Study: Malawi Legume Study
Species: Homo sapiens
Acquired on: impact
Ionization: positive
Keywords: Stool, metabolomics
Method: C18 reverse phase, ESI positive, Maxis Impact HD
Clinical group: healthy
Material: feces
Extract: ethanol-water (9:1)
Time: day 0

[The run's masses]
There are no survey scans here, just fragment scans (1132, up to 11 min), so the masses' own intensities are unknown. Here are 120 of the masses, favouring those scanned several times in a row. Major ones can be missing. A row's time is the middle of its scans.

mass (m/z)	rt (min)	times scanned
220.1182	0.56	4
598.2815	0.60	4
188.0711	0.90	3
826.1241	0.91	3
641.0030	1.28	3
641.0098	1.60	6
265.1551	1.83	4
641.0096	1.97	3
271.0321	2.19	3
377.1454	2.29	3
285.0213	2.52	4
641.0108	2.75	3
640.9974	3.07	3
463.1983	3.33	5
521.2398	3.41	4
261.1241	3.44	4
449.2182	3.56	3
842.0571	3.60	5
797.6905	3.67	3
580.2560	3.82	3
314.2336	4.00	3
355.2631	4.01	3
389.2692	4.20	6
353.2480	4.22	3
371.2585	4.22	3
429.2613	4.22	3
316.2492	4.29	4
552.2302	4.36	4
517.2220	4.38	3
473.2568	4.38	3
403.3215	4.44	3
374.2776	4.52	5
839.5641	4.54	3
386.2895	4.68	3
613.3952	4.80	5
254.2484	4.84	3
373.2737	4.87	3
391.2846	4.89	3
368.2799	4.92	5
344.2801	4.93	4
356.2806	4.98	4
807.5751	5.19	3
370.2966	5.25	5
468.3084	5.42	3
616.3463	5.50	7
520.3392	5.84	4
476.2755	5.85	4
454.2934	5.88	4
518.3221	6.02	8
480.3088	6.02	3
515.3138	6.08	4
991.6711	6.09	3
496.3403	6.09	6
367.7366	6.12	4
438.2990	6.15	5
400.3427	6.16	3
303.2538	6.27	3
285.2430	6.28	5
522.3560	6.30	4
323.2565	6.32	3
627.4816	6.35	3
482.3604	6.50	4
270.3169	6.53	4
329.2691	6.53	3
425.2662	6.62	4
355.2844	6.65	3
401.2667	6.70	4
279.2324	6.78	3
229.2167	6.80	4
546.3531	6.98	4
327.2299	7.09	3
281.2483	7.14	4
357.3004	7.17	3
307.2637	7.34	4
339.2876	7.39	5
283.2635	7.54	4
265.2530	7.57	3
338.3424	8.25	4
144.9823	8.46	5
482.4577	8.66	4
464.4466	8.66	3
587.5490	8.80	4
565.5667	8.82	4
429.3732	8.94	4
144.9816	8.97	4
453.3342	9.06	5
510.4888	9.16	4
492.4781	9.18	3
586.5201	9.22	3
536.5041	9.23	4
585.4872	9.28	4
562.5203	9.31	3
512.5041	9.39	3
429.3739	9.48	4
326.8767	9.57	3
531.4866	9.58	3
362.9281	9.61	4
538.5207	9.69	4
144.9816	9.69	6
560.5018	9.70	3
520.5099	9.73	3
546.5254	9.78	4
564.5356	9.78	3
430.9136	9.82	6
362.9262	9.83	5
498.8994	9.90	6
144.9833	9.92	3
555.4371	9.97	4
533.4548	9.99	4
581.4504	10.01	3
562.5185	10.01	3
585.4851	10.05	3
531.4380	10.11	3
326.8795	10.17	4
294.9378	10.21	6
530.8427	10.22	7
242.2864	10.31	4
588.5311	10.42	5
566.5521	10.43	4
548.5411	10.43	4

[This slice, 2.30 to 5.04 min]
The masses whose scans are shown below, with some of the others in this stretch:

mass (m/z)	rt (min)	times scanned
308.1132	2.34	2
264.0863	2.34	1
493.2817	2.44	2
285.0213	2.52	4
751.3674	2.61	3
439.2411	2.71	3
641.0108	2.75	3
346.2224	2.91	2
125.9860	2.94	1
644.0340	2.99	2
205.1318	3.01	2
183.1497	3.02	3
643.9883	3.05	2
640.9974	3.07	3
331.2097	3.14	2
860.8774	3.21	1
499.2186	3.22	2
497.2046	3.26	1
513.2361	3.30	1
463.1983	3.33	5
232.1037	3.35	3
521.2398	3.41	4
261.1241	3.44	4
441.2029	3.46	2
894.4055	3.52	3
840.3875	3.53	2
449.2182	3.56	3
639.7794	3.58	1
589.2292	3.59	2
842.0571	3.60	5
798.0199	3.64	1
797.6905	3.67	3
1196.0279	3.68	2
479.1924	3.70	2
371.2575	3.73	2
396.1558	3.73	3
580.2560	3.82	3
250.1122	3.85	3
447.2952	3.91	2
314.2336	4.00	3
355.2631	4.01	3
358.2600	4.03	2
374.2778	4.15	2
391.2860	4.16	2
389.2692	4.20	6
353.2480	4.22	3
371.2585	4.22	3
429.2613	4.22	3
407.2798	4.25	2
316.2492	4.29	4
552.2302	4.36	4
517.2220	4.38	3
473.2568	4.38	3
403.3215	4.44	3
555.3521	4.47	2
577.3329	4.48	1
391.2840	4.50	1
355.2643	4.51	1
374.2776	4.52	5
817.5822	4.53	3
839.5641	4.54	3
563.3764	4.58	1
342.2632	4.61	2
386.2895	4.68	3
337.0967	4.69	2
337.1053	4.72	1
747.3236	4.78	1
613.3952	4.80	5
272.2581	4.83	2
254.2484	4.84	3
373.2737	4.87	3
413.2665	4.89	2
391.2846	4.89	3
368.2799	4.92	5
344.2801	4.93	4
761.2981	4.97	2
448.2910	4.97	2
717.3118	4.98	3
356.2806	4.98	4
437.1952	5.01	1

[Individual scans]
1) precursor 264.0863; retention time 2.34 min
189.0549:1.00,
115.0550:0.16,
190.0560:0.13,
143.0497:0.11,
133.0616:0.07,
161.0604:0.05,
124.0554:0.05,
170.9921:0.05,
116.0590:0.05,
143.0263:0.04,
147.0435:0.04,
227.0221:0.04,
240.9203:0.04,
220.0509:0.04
Tentative composition C13H14NO5+.
Annotated peaks: 115.0550 C9H7+; 143.0497 C10H7O+; 147.0435 C9H7O2+; 189.0549 C11H9O3+ (C2H5NO2 lost)

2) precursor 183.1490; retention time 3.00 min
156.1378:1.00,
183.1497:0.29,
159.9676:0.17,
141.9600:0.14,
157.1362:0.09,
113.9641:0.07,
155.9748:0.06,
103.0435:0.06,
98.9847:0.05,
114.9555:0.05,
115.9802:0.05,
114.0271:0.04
Ion C10H19N2O+, likely [M+H]+ of C10H18N2O; structure open. A better scan would help confirm this.
Annotated peaks: 156.1378 C9H18NO+ (HCN lost); 183.1497 precursor

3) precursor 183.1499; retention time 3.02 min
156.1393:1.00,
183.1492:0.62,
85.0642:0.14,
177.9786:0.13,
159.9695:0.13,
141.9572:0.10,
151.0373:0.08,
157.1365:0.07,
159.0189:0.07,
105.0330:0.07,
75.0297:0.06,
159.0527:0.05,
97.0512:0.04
Composition C10H19N2O+; not identified further. A better scan would help confirm this.

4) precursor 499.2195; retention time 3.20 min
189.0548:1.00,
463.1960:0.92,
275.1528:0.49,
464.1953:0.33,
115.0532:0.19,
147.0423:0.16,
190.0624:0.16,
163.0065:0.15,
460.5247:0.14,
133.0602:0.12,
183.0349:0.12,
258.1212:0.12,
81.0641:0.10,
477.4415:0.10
Losses from the precursor: 2 H2O to 463.1960. By mass alone: 115.0532 C9H7+. Formula: undetermined. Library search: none.

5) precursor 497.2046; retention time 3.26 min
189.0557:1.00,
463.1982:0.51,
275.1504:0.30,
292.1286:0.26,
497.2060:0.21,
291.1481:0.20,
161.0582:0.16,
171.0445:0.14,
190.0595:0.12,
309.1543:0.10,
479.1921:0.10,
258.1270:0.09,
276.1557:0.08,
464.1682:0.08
Losses from the precursor: H2O to 479.1921. Ranked ion formulas (unconfirmed): C25H29N4O7+ 0.10. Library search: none.

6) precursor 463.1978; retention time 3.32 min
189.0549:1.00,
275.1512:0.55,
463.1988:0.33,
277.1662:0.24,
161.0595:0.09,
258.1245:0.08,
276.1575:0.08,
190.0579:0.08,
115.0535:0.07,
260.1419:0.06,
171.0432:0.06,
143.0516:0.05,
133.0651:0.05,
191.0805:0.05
By mass alone: 115.0535 C9H7+. Ranked ion formulas (unconfirmed): C25H27N4O5+ 0.48. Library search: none.

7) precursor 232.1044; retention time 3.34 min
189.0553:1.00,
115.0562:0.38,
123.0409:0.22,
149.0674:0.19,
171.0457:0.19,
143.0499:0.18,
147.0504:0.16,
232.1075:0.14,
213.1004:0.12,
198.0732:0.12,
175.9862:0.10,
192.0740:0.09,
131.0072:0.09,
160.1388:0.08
Formula: undetermined. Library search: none.

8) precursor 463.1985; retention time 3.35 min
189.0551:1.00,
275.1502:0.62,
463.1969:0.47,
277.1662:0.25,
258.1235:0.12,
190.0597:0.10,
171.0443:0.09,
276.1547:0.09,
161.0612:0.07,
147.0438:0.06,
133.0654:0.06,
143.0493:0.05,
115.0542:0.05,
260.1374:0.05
Ranked ion formulas (unconfirmed): C25H27N4O5+ 0.19. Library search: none.

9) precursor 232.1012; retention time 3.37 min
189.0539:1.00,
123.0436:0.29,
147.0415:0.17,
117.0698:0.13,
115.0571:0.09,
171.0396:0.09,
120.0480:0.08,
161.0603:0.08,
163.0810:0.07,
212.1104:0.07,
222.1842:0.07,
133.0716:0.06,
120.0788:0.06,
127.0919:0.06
Formula: undetermined. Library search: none.

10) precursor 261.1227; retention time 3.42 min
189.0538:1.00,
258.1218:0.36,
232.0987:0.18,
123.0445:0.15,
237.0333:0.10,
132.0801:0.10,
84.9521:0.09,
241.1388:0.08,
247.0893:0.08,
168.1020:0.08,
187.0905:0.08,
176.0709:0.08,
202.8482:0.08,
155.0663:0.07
By mass alone: 132.0801 C9H10N+, 123.0445 C7H7O2+. Formula: undetermined. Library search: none.

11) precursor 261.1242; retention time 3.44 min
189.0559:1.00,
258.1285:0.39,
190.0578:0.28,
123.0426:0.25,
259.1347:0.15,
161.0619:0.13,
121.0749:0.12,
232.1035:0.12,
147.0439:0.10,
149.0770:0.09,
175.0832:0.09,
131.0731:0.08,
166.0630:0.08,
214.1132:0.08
Tentative composition C14H17N2O3+.

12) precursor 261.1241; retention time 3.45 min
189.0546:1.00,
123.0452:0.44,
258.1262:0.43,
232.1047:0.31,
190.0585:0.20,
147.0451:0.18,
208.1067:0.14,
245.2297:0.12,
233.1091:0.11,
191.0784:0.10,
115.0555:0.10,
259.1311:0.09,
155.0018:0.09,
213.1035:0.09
Tentative composition C14H17N2O3+.

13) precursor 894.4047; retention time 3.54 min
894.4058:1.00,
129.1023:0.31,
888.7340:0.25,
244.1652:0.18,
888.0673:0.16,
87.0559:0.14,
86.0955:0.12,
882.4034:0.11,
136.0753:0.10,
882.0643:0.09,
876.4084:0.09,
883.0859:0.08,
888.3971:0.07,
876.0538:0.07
By mass alone: 129.1023 C6H13N2O+, 87.0559 C3H7N2O+, 86.0955 C5H12N+. Possible markers: 86.0955 (leucine or isoleucine immonium). Formula: undetermined. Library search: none.

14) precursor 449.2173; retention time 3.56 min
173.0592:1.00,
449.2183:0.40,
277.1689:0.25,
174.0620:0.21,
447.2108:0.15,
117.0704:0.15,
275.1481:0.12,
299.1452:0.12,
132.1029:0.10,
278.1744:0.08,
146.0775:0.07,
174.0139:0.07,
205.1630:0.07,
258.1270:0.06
Tentative composition C24H33O8+.
Annotated peaks: 117.0704 C9H9+; 173.0592 C11H9O2+; 275.1481 C13H23O6+

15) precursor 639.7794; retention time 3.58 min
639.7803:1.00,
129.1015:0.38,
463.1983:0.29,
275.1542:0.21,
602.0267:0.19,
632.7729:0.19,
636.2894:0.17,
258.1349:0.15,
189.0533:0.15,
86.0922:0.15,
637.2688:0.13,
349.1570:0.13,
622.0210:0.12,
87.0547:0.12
By mass alone: 87.0547 C3H7N2O+. Formula: undetermined. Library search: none.

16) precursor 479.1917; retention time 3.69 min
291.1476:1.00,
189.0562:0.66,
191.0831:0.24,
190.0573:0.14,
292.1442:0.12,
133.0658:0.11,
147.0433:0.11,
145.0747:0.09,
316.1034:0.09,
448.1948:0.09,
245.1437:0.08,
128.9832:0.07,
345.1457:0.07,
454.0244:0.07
Formula: undetermined. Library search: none.

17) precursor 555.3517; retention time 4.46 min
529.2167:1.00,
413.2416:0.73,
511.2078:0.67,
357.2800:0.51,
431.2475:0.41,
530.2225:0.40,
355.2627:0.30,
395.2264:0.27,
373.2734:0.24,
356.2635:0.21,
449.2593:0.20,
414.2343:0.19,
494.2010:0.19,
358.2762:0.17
Tentative composition C30H51O9+. A better scan would help confirm this. Much of the strong signal is not assigned to this ion.

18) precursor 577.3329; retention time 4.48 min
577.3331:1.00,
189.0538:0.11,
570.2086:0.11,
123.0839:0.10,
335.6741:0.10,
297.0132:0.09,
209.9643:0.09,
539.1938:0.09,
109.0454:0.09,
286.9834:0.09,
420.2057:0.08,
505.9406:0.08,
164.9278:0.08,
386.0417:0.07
Tentative composition C30H50NaO9+. Another ion of the same compound would help confirm this.

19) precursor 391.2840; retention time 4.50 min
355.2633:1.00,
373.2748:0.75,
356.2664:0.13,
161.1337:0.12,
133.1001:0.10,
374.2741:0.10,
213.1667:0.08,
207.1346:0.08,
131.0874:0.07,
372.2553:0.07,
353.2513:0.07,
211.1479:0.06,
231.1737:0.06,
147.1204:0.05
Composition C24H39O4+; not identified further. Likely class: Steroids and steroid derivatives.
Annotated peaks: 133.1001 C10H13+; 211.1479 C16H19+; 231.1737 C16H23O+; 355.2633 C24H35O2+ (2 H2O lost); 373.2748 C24H37O3+ (H2O lost)
Chance of each structure: 3beta-Hydroxy-11-oxo-5beta-cholan-24-oic Acid, CC(CCC(=O)O)C1CCC2C3CCC4CC(O)CCC4(C)C3C(=O)CC12C as [M+H]+ (6%); cholic acid, CC(CCC(=O)O)C1CCC2C3C(O)CC4CC(O)CCC4(C)C3CC(O)C12C as [M+H-H2O]+ (4%); 3a,7k-chenodeoxy-cholic-acid, CC(CCC(=O)O)C1CCC2C3C(=O)CC4CC(O)CCC4(C)C3CCC12C as [M+H]+ (4%); none of these (86%)

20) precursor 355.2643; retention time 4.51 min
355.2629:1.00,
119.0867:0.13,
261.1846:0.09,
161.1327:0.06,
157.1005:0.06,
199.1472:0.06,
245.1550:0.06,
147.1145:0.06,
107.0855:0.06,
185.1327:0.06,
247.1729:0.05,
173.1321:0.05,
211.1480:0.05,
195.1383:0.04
Composition C24H35O2+; not identified further. May be an in-source fragment.
Annotated peaks: 107.0855 C8H11+; 157.1005 C12H13+; 161.1327 C12H17+; 173.1321 C13H17+; 185.1327 C14H17+; 195.1383 C12H19O2+; 199.1472 C15H19+; 211.1480 C16H19+; 261.1846 C17H25O2+ (C7H10 lost); 355.2629 precursor

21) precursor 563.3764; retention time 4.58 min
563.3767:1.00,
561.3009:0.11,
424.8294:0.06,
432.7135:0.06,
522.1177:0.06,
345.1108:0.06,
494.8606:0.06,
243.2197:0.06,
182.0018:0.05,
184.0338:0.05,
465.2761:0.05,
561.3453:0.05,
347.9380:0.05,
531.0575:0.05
Tentative composition C27H56NaO10+. Another ion of the same compound would help confirm this.

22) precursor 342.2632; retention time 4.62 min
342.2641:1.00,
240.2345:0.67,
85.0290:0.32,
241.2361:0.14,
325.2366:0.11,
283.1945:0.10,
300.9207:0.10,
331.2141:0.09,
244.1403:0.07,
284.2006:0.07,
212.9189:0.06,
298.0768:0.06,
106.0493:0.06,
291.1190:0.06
Tentative composition C19H36NO4+.

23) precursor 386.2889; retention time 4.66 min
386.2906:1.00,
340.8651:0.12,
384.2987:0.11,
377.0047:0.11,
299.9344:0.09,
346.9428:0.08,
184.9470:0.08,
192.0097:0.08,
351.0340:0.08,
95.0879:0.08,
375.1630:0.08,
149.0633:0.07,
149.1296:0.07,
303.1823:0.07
Tentative composition C21H40NO5+. A better scan would help confirm this.

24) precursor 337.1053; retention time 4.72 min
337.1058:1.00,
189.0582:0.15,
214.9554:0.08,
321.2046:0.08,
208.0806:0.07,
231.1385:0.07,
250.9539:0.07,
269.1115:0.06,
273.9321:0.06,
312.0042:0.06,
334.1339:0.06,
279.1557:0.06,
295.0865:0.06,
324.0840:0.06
Tentative composition C18H18NaO5+. Another ion of the same compound would help confirm this.

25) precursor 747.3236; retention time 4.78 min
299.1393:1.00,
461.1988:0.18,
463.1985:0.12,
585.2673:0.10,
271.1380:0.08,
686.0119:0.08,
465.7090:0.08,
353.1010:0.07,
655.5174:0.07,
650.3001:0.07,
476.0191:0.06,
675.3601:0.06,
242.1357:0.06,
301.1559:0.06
Tentative composition C39H47N4O11+.
Annotated peaks: 242.1357 C7H20N3O6+; 299.1393 C17H19N2O3+
Chance of each structure for C39H46N4O11 [M+H]+: C=CC1=C(C)C(=Cc2[nH]c(Cc3[nH]c(C=C4NC(=O)C(C)=C4C=C)c(C)c3CCC(=O)OCC3OC(O)C(O)C(O)C3O)c(CCC(=O)O)c2C)NC1=O (34%); none of these (66%)

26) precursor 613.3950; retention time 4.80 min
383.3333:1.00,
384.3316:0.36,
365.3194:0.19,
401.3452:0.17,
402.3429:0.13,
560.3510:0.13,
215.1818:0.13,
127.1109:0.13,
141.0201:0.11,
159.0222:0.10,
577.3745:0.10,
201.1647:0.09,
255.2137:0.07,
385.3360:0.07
Composition C33H57O10+; not identified further. A better scan would help confirm this.

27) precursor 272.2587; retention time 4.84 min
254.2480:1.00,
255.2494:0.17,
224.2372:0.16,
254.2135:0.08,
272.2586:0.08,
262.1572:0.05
Ion C16H34NO2+, likely [M+H]+ of C16H33NO2; structure open. A better scan would help confirm this.
Annotated peaks: 224.2372 C15H30N+ (CH4O2 lost); 254.2480 C16H32NO+ (H2O lost); 272.2586 precursor

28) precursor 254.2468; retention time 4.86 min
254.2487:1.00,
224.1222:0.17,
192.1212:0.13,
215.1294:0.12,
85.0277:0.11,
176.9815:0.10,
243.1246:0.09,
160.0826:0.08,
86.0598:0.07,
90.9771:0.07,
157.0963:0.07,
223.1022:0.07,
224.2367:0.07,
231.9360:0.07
Tentative composition C16H32NO+. A better scan would help confirm this.

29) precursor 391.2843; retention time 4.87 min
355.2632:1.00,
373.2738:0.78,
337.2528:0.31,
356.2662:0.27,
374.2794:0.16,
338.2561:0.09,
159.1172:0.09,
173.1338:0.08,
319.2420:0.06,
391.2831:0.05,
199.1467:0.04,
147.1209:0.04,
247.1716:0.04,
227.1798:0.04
Composition C24H39O4+; not identified further.
Annotated peaks: 159.1172 C12H15+; 199.1467 C15H19+; 227.1798 C17H23+; 319.2420 C24H31+; 337.2528 C24H33O+ (3 H2O lost); 355.2632 C24H35O2+ (2 H2O lost); 373.2738 C24H37O3+ (H2O lost); 391.2831 precursor
Chance of each structure: 3beta-Hydroxy-11-oxo-5beta-cholan-24-oic Acid, CC(CCC(=O)O)C1CCC2C3CCC4CC(O)CCC4(C)C3C(=O)CC12C as [M+H]+ (6%); cholic acid, CC(CCC(=O)O)C1CCC2C3C(O)CC4CC(O)CCC4(C)C3CC(O)C12C as [M+H-H2O]+ (4%); 3a,7k-chenodeoxy-cholic-acid, CC(CCC(=O)O)C1CCC2C3C(=O)CC4CC(O)CCC4(C)C3CCC12C as [M+H]+ (4%); none of these (86%)

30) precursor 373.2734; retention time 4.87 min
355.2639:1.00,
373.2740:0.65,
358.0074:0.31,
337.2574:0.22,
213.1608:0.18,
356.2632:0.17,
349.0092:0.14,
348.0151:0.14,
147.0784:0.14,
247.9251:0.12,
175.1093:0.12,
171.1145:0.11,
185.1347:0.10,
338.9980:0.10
Composition C24H37O3+; not identified further.

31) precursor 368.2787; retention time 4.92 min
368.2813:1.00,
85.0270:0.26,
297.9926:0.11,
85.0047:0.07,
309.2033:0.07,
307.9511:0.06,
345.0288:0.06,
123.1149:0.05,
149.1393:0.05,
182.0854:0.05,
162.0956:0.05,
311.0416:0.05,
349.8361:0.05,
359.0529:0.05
Composition C21H38NO4+; not identified further. A better scan would help confirm this.

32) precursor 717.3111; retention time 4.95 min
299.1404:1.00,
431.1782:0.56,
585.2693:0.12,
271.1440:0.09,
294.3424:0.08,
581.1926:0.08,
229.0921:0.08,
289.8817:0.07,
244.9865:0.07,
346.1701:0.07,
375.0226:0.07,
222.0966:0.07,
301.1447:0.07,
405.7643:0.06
Tentative composition C38H45N4O10+. A better scan would help confirm this.
Annotated peaks: 222.0966 C8H16NO6+; 271.1440 C16H19N2O2+; 299.1404 C20H17N3+•; 346.1701 C12H28NO10+; 585.2693 C33H37N4O6+
Chance of each structure for C38H44N4O10 [M+H]+: C=CC1=C(C)C(=Cc2[nH]c(Cc3[nH]c(C=C4NC(=O)C(C)=C4C=C)c(C)c3CCC(=O)O)c(CCC(=O)OC3OCC(O)C(O)C3O)c2C)NC1=O (25%); C=CC1=C(C)C(=Cc2[nH]c(Cc3[nH]c(C=C4NC(=O)C(C)=C4C=C)c(C)c3CCC(=O)O)c(CCC(=O)OC3C(O)OCC(O)C3O)c2C)NC1=O (in silico) (3%); none of these (72%)

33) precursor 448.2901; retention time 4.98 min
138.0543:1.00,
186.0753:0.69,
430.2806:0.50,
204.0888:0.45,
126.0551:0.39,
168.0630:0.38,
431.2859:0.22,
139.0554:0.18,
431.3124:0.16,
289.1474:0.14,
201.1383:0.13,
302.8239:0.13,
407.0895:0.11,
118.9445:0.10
Ion C22H42NO8+, likely [M+H]+ of C22H41NO8; structure open. Likely class: Organooxygen compounds.
Annotated peaks: 126.0551 C6H8NO2+; 138.0543 C7H8NO2+; 186.0753 C8H12NO4+; 430.2806 C22H40NO7+ (H2O lost)
Chance of each structure for C22H41NO8 [M+H]+: CCCCCCCCCCCC(O)CC(=O)OC1C(O)C(CO)OC(O)C1NC(C)=O (15%); CC(=O)NC1C(O)OC(CO)C(O)C1OC(=O)CCCCCCCCCCCCCO (12%); CCCCCCCCCCCC(O)CC(=O)OC1OC(CO)C(O)C(O)C1NC(C)=O (8%); CCCCCCCCCCCC(O)CC(=O)NC1C(CC(=O)O)OC(CO)C(O)C1O (7%); CCCCCCCCCCCC(O)CC(=O)OC1C(CC(=O)NO)COC(CO)C1O (7%); none of these (51%)

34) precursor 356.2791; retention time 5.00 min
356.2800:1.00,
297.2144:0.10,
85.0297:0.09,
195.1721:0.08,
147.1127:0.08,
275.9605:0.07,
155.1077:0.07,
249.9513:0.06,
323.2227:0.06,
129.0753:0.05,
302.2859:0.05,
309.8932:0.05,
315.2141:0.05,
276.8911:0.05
Tentative composition C20H38NO4+. A better scan would help confirm this.

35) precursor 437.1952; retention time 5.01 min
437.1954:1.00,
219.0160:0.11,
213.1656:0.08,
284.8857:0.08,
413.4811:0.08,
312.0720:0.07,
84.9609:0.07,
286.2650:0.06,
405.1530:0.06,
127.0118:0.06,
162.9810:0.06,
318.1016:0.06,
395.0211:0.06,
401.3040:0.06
Tentative composition C24H30NaO6+. Another ion of the same compound would help confirm this.

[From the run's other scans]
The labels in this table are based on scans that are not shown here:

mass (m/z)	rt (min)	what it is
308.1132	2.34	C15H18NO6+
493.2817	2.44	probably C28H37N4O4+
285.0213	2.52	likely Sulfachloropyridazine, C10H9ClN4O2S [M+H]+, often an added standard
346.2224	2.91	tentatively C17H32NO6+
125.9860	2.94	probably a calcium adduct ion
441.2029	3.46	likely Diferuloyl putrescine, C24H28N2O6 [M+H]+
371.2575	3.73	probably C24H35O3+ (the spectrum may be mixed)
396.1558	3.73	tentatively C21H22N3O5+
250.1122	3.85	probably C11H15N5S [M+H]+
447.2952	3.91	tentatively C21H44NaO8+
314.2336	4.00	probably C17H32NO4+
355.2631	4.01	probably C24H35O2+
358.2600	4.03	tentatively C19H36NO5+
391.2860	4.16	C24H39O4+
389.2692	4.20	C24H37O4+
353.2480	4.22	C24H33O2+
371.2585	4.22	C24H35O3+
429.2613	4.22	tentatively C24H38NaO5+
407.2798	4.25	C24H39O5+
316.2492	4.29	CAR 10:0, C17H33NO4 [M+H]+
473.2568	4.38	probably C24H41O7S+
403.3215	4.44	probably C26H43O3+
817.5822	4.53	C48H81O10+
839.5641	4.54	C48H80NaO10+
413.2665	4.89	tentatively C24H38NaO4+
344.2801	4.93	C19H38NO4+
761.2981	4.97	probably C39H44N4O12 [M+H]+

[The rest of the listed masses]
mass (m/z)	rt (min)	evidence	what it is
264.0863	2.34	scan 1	tentatively C13H14NO5+
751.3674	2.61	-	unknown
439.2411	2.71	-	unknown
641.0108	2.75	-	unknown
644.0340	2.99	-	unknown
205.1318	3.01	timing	probably [M+Na]+ of the molecule that gives 183.1497 (C10H18N2O)
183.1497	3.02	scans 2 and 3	probably C10H18N2O [M+H]+
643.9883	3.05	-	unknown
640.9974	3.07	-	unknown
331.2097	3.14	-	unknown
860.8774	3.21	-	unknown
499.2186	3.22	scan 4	unknown
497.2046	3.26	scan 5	unknown
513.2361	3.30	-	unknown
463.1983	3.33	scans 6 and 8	unknown
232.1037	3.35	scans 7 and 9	unknown
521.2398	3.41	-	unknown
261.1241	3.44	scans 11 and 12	tentatively C14H17N2O3+
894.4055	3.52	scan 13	unknown
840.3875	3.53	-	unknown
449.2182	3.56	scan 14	tentatively C24H33O8+
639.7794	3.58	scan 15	unknown
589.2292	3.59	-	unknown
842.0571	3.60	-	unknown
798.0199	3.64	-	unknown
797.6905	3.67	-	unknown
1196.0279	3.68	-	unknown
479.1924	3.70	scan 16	unknown
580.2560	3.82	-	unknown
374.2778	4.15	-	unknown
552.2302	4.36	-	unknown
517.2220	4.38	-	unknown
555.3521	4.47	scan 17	tentatively C30H51O9+ (the spectrum may be mixed)
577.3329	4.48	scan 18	tentatively C30H50NaO9+
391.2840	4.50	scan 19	C24H39O4+
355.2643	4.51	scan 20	C24H35O2+
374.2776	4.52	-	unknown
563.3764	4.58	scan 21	tentatively C27H56NaO10+
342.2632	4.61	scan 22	tentatively C19H36NO4+
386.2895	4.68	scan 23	tentatively C21H40NO5+
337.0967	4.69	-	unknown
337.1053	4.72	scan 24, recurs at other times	tentatively C18H18NaO5+ (perhaps background, or a peak's tail)
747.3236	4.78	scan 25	tentatively C39H47N4O11+
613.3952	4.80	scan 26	probably C33H57O10+
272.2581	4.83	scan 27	probably C16H33NO2 [M+H]+
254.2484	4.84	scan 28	tentatively C16H32NO+
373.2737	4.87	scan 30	probably C24H37O3+
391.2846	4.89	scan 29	C24H39O4+
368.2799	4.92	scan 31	probably C21H38NO4+
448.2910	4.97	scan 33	probably C22H41NO8 [M+H]+
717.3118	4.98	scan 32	tentatively C38H45N4O10+
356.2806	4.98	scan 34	tentatively C20H38NO4+
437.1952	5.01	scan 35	tentatively C24H30NaO6+

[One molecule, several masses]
- At 3.02 min, 2 masses probably come from one molecule, C10H18N2O: 183.1497 [M+H]+ and 205.1318 [M+Na]+.